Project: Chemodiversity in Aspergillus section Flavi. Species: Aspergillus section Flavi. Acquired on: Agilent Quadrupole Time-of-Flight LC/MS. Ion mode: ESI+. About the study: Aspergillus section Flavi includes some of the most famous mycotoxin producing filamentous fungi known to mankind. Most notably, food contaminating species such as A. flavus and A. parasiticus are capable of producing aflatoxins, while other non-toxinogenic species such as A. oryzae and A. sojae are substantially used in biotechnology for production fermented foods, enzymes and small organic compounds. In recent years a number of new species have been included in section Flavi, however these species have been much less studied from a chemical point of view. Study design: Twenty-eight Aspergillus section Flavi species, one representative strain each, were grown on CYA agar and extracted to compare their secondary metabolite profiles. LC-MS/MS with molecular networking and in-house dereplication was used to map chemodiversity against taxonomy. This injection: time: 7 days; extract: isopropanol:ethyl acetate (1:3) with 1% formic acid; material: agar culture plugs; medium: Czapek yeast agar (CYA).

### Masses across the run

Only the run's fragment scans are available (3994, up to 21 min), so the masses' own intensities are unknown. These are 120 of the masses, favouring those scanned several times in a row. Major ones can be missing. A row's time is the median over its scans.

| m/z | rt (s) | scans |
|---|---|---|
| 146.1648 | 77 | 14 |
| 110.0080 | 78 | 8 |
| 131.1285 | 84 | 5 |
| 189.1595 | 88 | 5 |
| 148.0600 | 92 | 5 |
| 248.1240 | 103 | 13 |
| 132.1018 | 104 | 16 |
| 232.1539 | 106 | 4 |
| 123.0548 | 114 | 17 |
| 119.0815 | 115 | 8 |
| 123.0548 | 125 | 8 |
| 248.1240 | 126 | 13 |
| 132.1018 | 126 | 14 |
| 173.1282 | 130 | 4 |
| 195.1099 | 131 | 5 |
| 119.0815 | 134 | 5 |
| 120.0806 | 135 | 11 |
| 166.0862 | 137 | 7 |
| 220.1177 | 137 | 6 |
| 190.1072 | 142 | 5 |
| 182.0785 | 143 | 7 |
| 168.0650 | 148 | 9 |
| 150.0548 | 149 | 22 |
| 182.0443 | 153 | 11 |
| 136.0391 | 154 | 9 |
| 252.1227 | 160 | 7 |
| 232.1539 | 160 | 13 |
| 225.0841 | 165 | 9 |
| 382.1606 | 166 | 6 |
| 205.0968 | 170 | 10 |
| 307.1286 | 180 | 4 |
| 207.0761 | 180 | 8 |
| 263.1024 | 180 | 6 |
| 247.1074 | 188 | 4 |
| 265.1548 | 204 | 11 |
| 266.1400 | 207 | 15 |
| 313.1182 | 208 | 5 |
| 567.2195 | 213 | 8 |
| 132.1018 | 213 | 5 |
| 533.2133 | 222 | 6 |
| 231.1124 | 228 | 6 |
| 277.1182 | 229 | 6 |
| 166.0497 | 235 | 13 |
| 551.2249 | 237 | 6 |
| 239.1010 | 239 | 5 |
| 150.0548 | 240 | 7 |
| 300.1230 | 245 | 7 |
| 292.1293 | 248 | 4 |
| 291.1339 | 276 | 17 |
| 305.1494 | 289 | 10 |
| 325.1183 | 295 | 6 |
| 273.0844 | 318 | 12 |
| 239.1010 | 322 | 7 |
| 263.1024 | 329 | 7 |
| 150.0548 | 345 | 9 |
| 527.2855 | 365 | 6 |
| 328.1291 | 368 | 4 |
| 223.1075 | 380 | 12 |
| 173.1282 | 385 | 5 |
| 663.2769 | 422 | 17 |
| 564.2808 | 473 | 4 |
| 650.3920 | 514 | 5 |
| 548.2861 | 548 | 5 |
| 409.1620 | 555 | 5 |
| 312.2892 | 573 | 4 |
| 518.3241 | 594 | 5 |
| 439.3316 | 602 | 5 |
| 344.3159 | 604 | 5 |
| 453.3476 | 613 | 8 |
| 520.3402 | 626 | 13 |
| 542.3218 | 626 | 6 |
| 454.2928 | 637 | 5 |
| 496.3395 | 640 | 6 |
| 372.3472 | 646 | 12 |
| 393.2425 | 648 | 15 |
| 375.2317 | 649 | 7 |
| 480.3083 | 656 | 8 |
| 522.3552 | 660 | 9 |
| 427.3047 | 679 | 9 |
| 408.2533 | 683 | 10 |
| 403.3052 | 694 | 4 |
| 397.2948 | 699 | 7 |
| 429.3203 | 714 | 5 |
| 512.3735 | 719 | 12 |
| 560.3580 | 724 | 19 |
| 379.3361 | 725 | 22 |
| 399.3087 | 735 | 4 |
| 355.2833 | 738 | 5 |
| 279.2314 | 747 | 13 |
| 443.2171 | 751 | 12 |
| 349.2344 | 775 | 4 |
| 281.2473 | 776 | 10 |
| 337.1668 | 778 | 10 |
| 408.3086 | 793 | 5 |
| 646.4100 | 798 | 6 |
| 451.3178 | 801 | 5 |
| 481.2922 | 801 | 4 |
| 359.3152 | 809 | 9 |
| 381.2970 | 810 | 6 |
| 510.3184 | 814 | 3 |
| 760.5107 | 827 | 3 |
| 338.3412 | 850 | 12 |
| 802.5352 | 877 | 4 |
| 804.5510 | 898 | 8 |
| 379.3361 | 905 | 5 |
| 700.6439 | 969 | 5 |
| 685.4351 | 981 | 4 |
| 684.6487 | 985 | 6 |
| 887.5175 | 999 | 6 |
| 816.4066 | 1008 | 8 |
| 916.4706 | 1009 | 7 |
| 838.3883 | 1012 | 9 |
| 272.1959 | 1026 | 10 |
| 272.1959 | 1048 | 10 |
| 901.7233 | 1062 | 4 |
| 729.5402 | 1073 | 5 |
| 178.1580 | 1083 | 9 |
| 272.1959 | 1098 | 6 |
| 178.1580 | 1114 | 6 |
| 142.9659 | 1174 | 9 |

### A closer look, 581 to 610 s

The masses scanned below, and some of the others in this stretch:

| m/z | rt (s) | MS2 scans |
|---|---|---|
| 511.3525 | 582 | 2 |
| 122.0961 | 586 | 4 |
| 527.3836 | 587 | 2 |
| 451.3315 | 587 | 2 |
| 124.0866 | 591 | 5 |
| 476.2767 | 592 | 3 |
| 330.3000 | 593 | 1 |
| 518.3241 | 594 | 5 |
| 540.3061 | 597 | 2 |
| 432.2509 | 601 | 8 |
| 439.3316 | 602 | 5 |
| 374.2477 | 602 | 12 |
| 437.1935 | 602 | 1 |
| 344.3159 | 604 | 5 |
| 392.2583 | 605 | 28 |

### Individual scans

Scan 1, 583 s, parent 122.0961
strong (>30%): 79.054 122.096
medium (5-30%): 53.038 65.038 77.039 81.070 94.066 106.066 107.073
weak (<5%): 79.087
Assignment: Ion formula C8H12N+; adduct and structure open. Class: Pyridines and derivatives.
Annotated peaks:
122.096: C8H12N+ precursor
107.073: C7H9N+•
106.066: C7H8N+
94.066: C6H8N+
81.070: C6H9+
79.054: C6H7+
77.039: C6H5+
65.038: C5H5+
53.038: C4H5+

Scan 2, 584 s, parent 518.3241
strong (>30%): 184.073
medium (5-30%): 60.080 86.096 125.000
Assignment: Likely formula C26H48NO7P ([M+H]+, ion C26H49NO7P+). Class: Glycerophospholipids.
Annotated peaks:
184.073: C5H15NO4P+
125.000: C2H6O4P+
86.096: C5H12N+
60.080: C3H10N+

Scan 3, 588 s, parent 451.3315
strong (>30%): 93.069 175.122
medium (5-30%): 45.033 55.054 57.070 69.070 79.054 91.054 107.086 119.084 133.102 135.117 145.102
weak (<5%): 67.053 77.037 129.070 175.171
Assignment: Ion formula probably C29H43N2O2+. This scan alone may not settle the call.
Annotated peaks:
175.122: C11H15N2+
145.102: C11H13+
135.117: C10H15+
119.084: C9H11+
107.086: C8H11+
93.069: C7H9+
91.054: C7H7+
79.054: C6H7+
69.070: C5H9+
67.053: C5H7+
57.070: C4H9+
55.054: C4H7+
45.033: C2H5O+
Ranked candidates for C29H42N2O2 [M+H]+:
0.08 CC1(C2CCC3(C)C2CCC2C4(C)Cc5nccnc5C(C)(C)C4CCC23C)CCC(=O)O1
0.03 COC1CCN(c2ccc(NC(=O)CCc3cc(C(C)(C)C)cc(C(C)(C)C)c3)cc2)CC1
0.89 something else

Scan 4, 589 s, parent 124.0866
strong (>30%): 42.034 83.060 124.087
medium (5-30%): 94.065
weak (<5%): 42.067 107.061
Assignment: Ion formula C6H10N3+; adduct and structure open.
Annotated peaks:
124.087: C6H10N3+ precursor
107.061: C6H7N2+
83.060: C4H7N2+
42.034: C2H4N+

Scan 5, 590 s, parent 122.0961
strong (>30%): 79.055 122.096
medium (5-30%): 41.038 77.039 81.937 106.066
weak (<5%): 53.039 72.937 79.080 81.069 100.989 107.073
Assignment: Likely formula C8H11N ([M+H]+, ion C8H12N+). Class: Pyridines and derivatives.
Annotated peaks:
122.096: C8H12N+ precursor
107.073: C7H9N+•
106.066: C7H8N+
81.069: C6H9+
79.055: C6H7+
77.039: C6H5+
53.039: C4H5+
41.038: C3H5+
Ranked candidates for C8H11N [M+H]+:
0.48 2,4,6-Trimethylpyridine, Cc1cc(C)nc(C)c1
0.06 2,3,6-trimethylpyridine, Cc1ccc(C)c(C)n1
0.46 something else

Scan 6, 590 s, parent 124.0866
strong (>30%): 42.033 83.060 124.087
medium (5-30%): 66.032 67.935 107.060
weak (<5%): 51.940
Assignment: Ion formula C6H10N3+; adduct and structure open.
Annotated peaks:
124.087: C6H10N3+ precursor
107.060: C6H7N2+
83.060: C4H7N2+
42.033: C2H4N+

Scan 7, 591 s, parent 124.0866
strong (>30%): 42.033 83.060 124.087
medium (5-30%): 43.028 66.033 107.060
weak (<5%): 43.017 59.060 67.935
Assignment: Ion formula C6H10N3+; adduct and structure open.
Annotated peaks:
124.087: C6H10N3+ precursor
107.060: C6H7N2+
83.060: C4H7N2+
66.033: C4H4N+
42.033: C2H4N+

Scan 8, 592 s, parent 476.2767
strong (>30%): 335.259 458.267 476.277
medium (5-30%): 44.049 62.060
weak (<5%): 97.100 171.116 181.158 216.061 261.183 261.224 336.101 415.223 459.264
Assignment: Level 3: LPE 18:3 | C23H42NO7P | [M+H]+. The chain is known only by its carbons and double bonds.
Annotated peaks:
476.277: C23H43NO7P+ precursor
458.267: C23H41NO6P+
415.223: C21H36O6P+
335.259: C21H35O3+
216.061: C5H15NO6P+
62.060: C2H8NO+
44.049: C2H6N+

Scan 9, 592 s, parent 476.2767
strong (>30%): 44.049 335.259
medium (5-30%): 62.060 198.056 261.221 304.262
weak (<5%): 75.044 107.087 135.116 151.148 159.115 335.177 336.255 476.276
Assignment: [M+H]+ of LPE 18:3, C23H42NO7P (rule-based lipid annotation). The chain is known only by its carbons and double bonds.
Annotated peaks:
476.276: C23H43NO7P+ precursor
335.259: C21H35O3+
304.262: C20H34NO+
261.221: C18H29O+
151.148: C11H19+
135.116: C10H15+
62.060: C2H8NO+
44.049: C2H6N+

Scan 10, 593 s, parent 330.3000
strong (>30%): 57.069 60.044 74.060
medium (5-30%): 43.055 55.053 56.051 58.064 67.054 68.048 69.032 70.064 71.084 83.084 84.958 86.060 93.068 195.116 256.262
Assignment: Likely formula C19H39NO3 ([M+H]+, ion C19H40NO3+).
Annotated peaks:
256.262: C16H34NO+
86.060: C4H8NO+
74.060: C3H8NO+
70.064: C4H8N+
68.048: C4H6N+
67.054: C5H7+
60.044: C2H6NO+
58.064: C3H8N+
57.069: C4H9+
55.053: C4H7+
43.055: C3H7+

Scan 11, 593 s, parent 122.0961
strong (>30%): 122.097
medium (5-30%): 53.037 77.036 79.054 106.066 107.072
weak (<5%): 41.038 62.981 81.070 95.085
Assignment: Ion formula C8H12N+; adduct and structure open. Class: Pyridines and derivatives.
Annotated peaks:
122.097: C8H12N+ precursor
107.072: C7H9N+•
95.085: C7H11+
81.070: C6H9+
79.054: C6H7+
41.038: C3H5+

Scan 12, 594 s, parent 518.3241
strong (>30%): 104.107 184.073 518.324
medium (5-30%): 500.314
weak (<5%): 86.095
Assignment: Fragments are those of a lysophosphatidylcholine. Mass fits LPC 18:3, C26H48NO7P, as [M+H]+. The chain is known only by its carbons and double bonds.
Annotated peaks:
518.324: C26H49NO7P+ precursor
500.314: C26H47NO6P+
184.073: C5H15NO4P+
104.107: C5H14NO+
86.095: C5H12N+

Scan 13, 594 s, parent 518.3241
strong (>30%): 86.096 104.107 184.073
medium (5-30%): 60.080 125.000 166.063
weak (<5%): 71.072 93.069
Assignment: LPC 18:3, C26H48NO7P, [M+H]+; lysophosphatidylcholine by its class-specific fragments.
Annotated peaks:
184.073: C5H15NO4P+
166.063: C5H13NO3P+
125.000: C2H6O4P+
104.107: C5H14NO+
86.096: C5H12N+
60.080: C3H10N+

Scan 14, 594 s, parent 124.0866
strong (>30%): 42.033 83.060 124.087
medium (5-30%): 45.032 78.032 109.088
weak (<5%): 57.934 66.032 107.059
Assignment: Ion formula C6H10N3+; adduct and structure open.
Annotated peaks:
124.087: C6H10N3+ precursor
83.060: C4H7N2+
42.033: C2H4N+

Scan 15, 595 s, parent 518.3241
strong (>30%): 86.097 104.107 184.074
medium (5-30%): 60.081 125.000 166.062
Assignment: lysophosphatidylcholine; LPC 18:3; C26H48NO7P; [M+H]+.
Annotated peaks:
184.074: C5H15NO4P+
166.062: C5H13NO3P+
125.000: C2H6O4P+
104.107: C5H14NO+
86.097: C5H12N+
60.081: C3H10N+

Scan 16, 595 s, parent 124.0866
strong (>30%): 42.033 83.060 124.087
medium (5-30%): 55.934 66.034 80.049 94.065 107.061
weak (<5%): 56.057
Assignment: Ion formula C6H10N3+; adduct and structure open.
Annotated peaks:
124.087: C6H10N3+ precursor
107.061: C6H7N2+
83.060: C4H7N2+
80.049: C5H6N+
66.034: C4H4N+
42.033: C2H4N+

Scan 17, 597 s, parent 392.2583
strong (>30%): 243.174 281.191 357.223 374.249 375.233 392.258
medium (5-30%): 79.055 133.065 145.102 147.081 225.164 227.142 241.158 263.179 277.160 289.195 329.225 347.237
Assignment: Ion formula C26H34NO2+; adduct and structure open.
Annotated peaks:
392.258: C26H34NO2+ precursor
375.233: C26H31O2+
374.249: C26H32NO+
347.237: C25H31O+
329.225: C25H29+
289.195: C22H25+
277.160: C20H21O+
263.179: C20H23+
243.174: C17H23O+
241.158: C17H21O+
227.142: C16H19O+
225.164: C17H21+
133.065: C9H9O+
79.055: C6H7+

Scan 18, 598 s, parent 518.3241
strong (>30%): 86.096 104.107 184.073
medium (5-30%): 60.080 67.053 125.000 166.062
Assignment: lysophosphatidylcholine; LPC 18:3; C26H48NO7P; [M+H]+. The chain is known only by its carbons and double bonds.
Annotated peaks:
184.073: C5H15NO4P+
166.062: C5H13NO3P+
125.000: C2H6O4P+
104.107: C5H14NO+
86.096: C5H12N+
67.053: C5H7+
60.080: C3H10N+

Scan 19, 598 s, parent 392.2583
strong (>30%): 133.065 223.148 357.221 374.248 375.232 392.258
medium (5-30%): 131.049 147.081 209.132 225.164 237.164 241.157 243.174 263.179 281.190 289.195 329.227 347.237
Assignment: Ion formula C26H34NO2+; adduct and structure open.
Annotated peaks:
392.258: C26H34NO2+ precursor
375.232: C26H31O2+
374.248: C26H32NO+
357.221: C26H29O+
347.237: C25H31O+
329.227: C25H29+
289.195: C22H25+
281.190: C20H25O+
263.179: C20H23+
243.174: C17H23O+
241.157: C17H21O+
237.164: C18H21+
225.164: C17H21+
223.148: C17H19+
209.132: C16H17+
147.081: C10H11O+
133.065: C9H9O+
131.049: C9H7O+

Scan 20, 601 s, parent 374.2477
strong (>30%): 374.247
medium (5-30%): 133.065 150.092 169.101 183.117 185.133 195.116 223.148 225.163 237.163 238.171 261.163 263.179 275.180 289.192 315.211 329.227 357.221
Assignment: Ion formula probably C26H32NO+.
Annotated peaks:
374.247: C26H32NO+ precursor
357.221: C26H29O+
329.227: C25H29+
315.211: C24H27+
275.180: C21H23+
263.179: C20H23+
261.163: C20H21+
238.171: C18H22+•
237.163: C18H21+
225.163: C17H21+
223.148: C17H19+
195.116: C15H15+
183.117: C14H15+
169.101: C13H13+
150.092: C9H12NO+
133.065: C9H9O+

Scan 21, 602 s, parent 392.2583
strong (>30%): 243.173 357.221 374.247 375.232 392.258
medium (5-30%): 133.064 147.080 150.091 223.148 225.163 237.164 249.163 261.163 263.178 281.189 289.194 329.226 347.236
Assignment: Ion formula C26H34NO2+; adduct and structure open.
Annotated peaks:
392.258: C26H34NO2+ precursor
375.232: C26H31O2+
374.247: C26H32NO+
357.221: C26H29O+
347.236: C25H31O+
329.226: C25H29+
289.194: C22H25+
281.189: C20H25O+
263.178: C20H23+
261.163: C20H21+
249.163: C19H21+
243.173: C17H23O+
237.164: C18H21+
225.163: C17H21+
223.148: C17H19+
150.091: C9H12NO+
147.080: C10H11O+
133.064: C9H9O+

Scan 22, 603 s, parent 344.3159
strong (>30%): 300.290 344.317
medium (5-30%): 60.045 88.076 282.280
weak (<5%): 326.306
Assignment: Ion formula C20H42NO3+; adduct and structure open.
Annotated peaks:
344.317: C20H42NO3+ precursor
326.306: C20H40NO2+
300.290: C18H38NO2+
282.280: C18H36NO+
88.076: C4H10NO+
60.045: C2H6NO+
Ranked candidates for C20H41NO3 [M+H]+:
0.39 4-(hydroxymethyl)-2-methyl-6-tetradecyl-1,3-oxazinan-5-ol, CCCCCCCCCCCCCCC1OC(C)NC(CO)C1O
0.61 something else

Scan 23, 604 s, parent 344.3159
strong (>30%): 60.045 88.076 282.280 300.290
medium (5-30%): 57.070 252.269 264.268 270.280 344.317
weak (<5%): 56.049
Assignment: Ion formula C20H42NO3+; adduct and structure open.
Annotated peaks:
344.317: C20H42NO3+ precursor
300.290: C18H38NO2+
282.280: C18H36NO+
270.280: C17H36NO+
264.268: C18H34N+
252.269: C17H34N+
88.076: C4H10NO+
60.045: C2H6NO+
57.070: C4H9+
Ranked candidates for C20H41NO3 [M+H]+:
0.39 4-(hydroxymethyl)-2-methyl-6-tetradecyl-1,3-oxazinan-5-ol, CCCCCCCCCCCCCCC1OC(C)NC(CO)C1O
0.61 something else

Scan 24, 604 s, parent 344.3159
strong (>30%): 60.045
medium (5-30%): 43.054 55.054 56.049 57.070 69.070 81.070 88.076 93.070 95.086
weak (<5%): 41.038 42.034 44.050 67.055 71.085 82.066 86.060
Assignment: Likely formula C20H41NO3 ([M+H]+, ion C20H42NO3+).
Annotated peaks:
95.086: C7H11+
93.070: C7H9+
88.076: C4H10NO+
86.060: C4H8NO+
82.066: C5H8N+
81.070: C6H9+
69.070: C5H9+
60.045: C2H6NO+
57.070: C4H9+
56.049: C3H6N+
55.054: C4H7+
43.054: C3H7+
42.034: C2H4N+
Ranked candidates for C20H41NO3 [M+H]+:
0.18 4-(hydroxymethyl)-2-methyl-6-tetradecyl-1,3-oxazinan-5-ol, CCCCCCCCCCCCCCC1OC(C)NC(CO)C1O
0.82 something else

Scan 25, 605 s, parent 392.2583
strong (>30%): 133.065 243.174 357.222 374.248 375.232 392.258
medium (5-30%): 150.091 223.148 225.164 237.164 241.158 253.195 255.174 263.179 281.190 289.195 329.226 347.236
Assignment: Ion formula C26H34NO2+; adduct and structure open.
Annotated peaks:
392.258: C26H34NO2+ precursor
375.232: C26H31O2+
374.248: C26H32NO+
357.222: C26H29O+
347.236: C25H31O+
329.226: C25H29+
289.195: C22H25+
281.190: C20H25O+
263.179: C20H23+
255.174: C18H23O+
253.195: C19H25+
243.174: C17H23O+
241.158: C17H21O+
237.164: C18H21+
225.164: C17H21+
223.148: C17H19+
150.091: C9H12NO+
133.065: C9H9O+

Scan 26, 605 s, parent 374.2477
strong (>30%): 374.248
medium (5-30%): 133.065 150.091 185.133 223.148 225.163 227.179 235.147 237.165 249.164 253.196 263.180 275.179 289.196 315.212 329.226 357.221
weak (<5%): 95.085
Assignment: Ion formula probably C26H32NO+.
Annotated peaks:
374.248: C26H32NO+ precursor
357.221: C26H29O+
329.226: C25H29+
275.179: C21H23+
263.180: C20H23+
253.196: C19H25+
249.164: C19H21+
237.165: C18H21+
235.147: C18H19+
227.179: C17H23+
225.163: C17H21+
223.148: C17H19+
185.133: C14H17+
150.091: C9H12NO+
133.065: C9H9O+
95.085: C7H11+

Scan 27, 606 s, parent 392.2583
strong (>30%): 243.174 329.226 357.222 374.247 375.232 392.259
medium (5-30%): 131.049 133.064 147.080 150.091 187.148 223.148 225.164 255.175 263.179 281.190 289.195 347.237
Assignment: Ion formula C26H34NO2+; adduct and structure open.
Annotated peaks:
392.259: C26H34NO2+ precursor
375.232: C26H31O2+
374.247: C26H32NO+
357.222: C26H29O+
347.237: C25H31O+
329.226: C25H29+
289.195: C22H25+
281.190: C20H25O+
263.179: C20H23+
255.175: C18H23O+
243.174: C17H23O+
225.164: C17H21+
223.148: C17H19+
187.148: C14H19+
150.091: C9H12NO+
147.080: C10H11O+
133.064: C9H9O+
131.049: C9H7O+

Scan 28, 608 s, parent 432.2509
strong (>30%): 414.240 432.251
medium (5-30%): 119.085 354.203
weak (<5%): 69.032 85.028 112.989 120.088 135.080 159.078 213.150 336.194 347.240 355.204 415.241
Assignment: Precursor loses H2O to 414.240, C6H6 to 354.203. Small ions: 119.085 C9H11+. Ranked ion formulas (unconfirmed): C20H38N3O5S+, score 0.10.

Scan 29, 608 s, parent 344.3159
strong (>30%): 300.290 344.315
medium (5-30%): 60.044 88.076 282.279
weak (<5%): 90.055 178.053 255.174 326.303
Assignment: Ion formula C20H42NO3+; adduct and structure open.
Annotated peaks:
344.315: C20H42NO3+ precursor
326.303: C20H40NO2+
300.290: C18H38NO2+
282.279: C18H36NO+
88.076: C4H10NO+
60.044: C2H6NO+
Ranked candidates for C20H41NO3 [M+H]+:
0.39 4-(hydroxymethyl)-2-methyl-6-tetradecyl-1,3-oxazinan-5-ol, CCCCCCCCCCCCCCC1OC(C)NC(CO)C1O
0.61 something else

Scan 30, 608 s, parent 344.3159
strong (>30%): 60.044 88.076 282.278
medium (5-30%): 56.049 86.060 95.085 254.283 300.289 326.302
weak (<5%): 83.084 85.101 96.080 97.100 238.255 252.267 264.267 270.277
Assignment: Ion formula C20H42NO3+; adduct and structure open.
Annotated peaks:
300.289: C18H38NO2+
282.278: C18H36NO+
254.283: C17H36N+
252.267: C17H34N+
97.100: C7H13+
95.085: C7H11+
88.076: C4H10NO+
86.060: C4H8NO+
60.044: C2H6NO+
56.049: C3H6N+
Ranked candidates for C20H41NO3 [M+H]+:
0.39 4-(hydroxymethyl)-2-methyl-6-tetradecyl-1,3-oxazinan-5-ol, CCCCCCCCCCCCCCC1OC(C)NC(CO)C1O
0.61 something else

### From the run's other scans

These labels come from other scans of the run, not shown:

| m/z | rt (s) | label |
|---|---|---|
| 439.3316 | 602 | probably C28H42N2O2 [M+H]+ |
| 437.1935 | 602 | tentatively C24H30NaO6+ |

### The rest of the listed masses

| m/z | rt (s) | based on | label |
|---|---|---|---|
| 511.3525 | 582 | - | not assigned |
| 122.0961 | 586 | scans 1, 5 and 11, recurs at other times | probably C8H11N [M+H]+ (perhaps background, or a peak's tail) |
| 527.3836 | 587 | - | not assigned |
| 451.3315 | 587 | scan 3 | tentatively C29H43N2O2+ |
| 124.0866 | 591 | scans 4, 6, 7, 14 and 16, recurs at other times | C6H10N3+ (perhaps background, or a peak's tail) |
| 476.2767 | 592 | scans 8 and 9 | LPE 18:3, C23H42NO7P [M+H]+ |
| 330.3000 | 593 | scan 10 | probably C19H39NO3 [M+H]+ |
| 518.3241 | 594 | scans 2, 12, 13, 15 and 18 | LPC 18:3, C26H48NO7P [M+H]+ |
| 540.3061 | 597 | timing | probably [M+Na]+ of the molecule that gives 518.3241 (LPC 18:3) |
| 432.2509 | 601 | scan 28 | not assigned |
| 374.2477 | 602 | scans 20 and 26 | tentatively C26H32NO+ |
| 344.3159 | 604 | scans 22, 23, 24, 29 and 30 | probably C20H41NO3 [M+H]+ |
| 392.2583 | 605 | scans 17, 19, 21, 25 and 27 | C26H34NO2+ |

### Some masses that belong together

- At 594 s, 2 masses probably come from one molecule, LPC 18:3 (C26H48NO7P): 518.3241 [M+H]+ and 540.3061 [M+Na]+.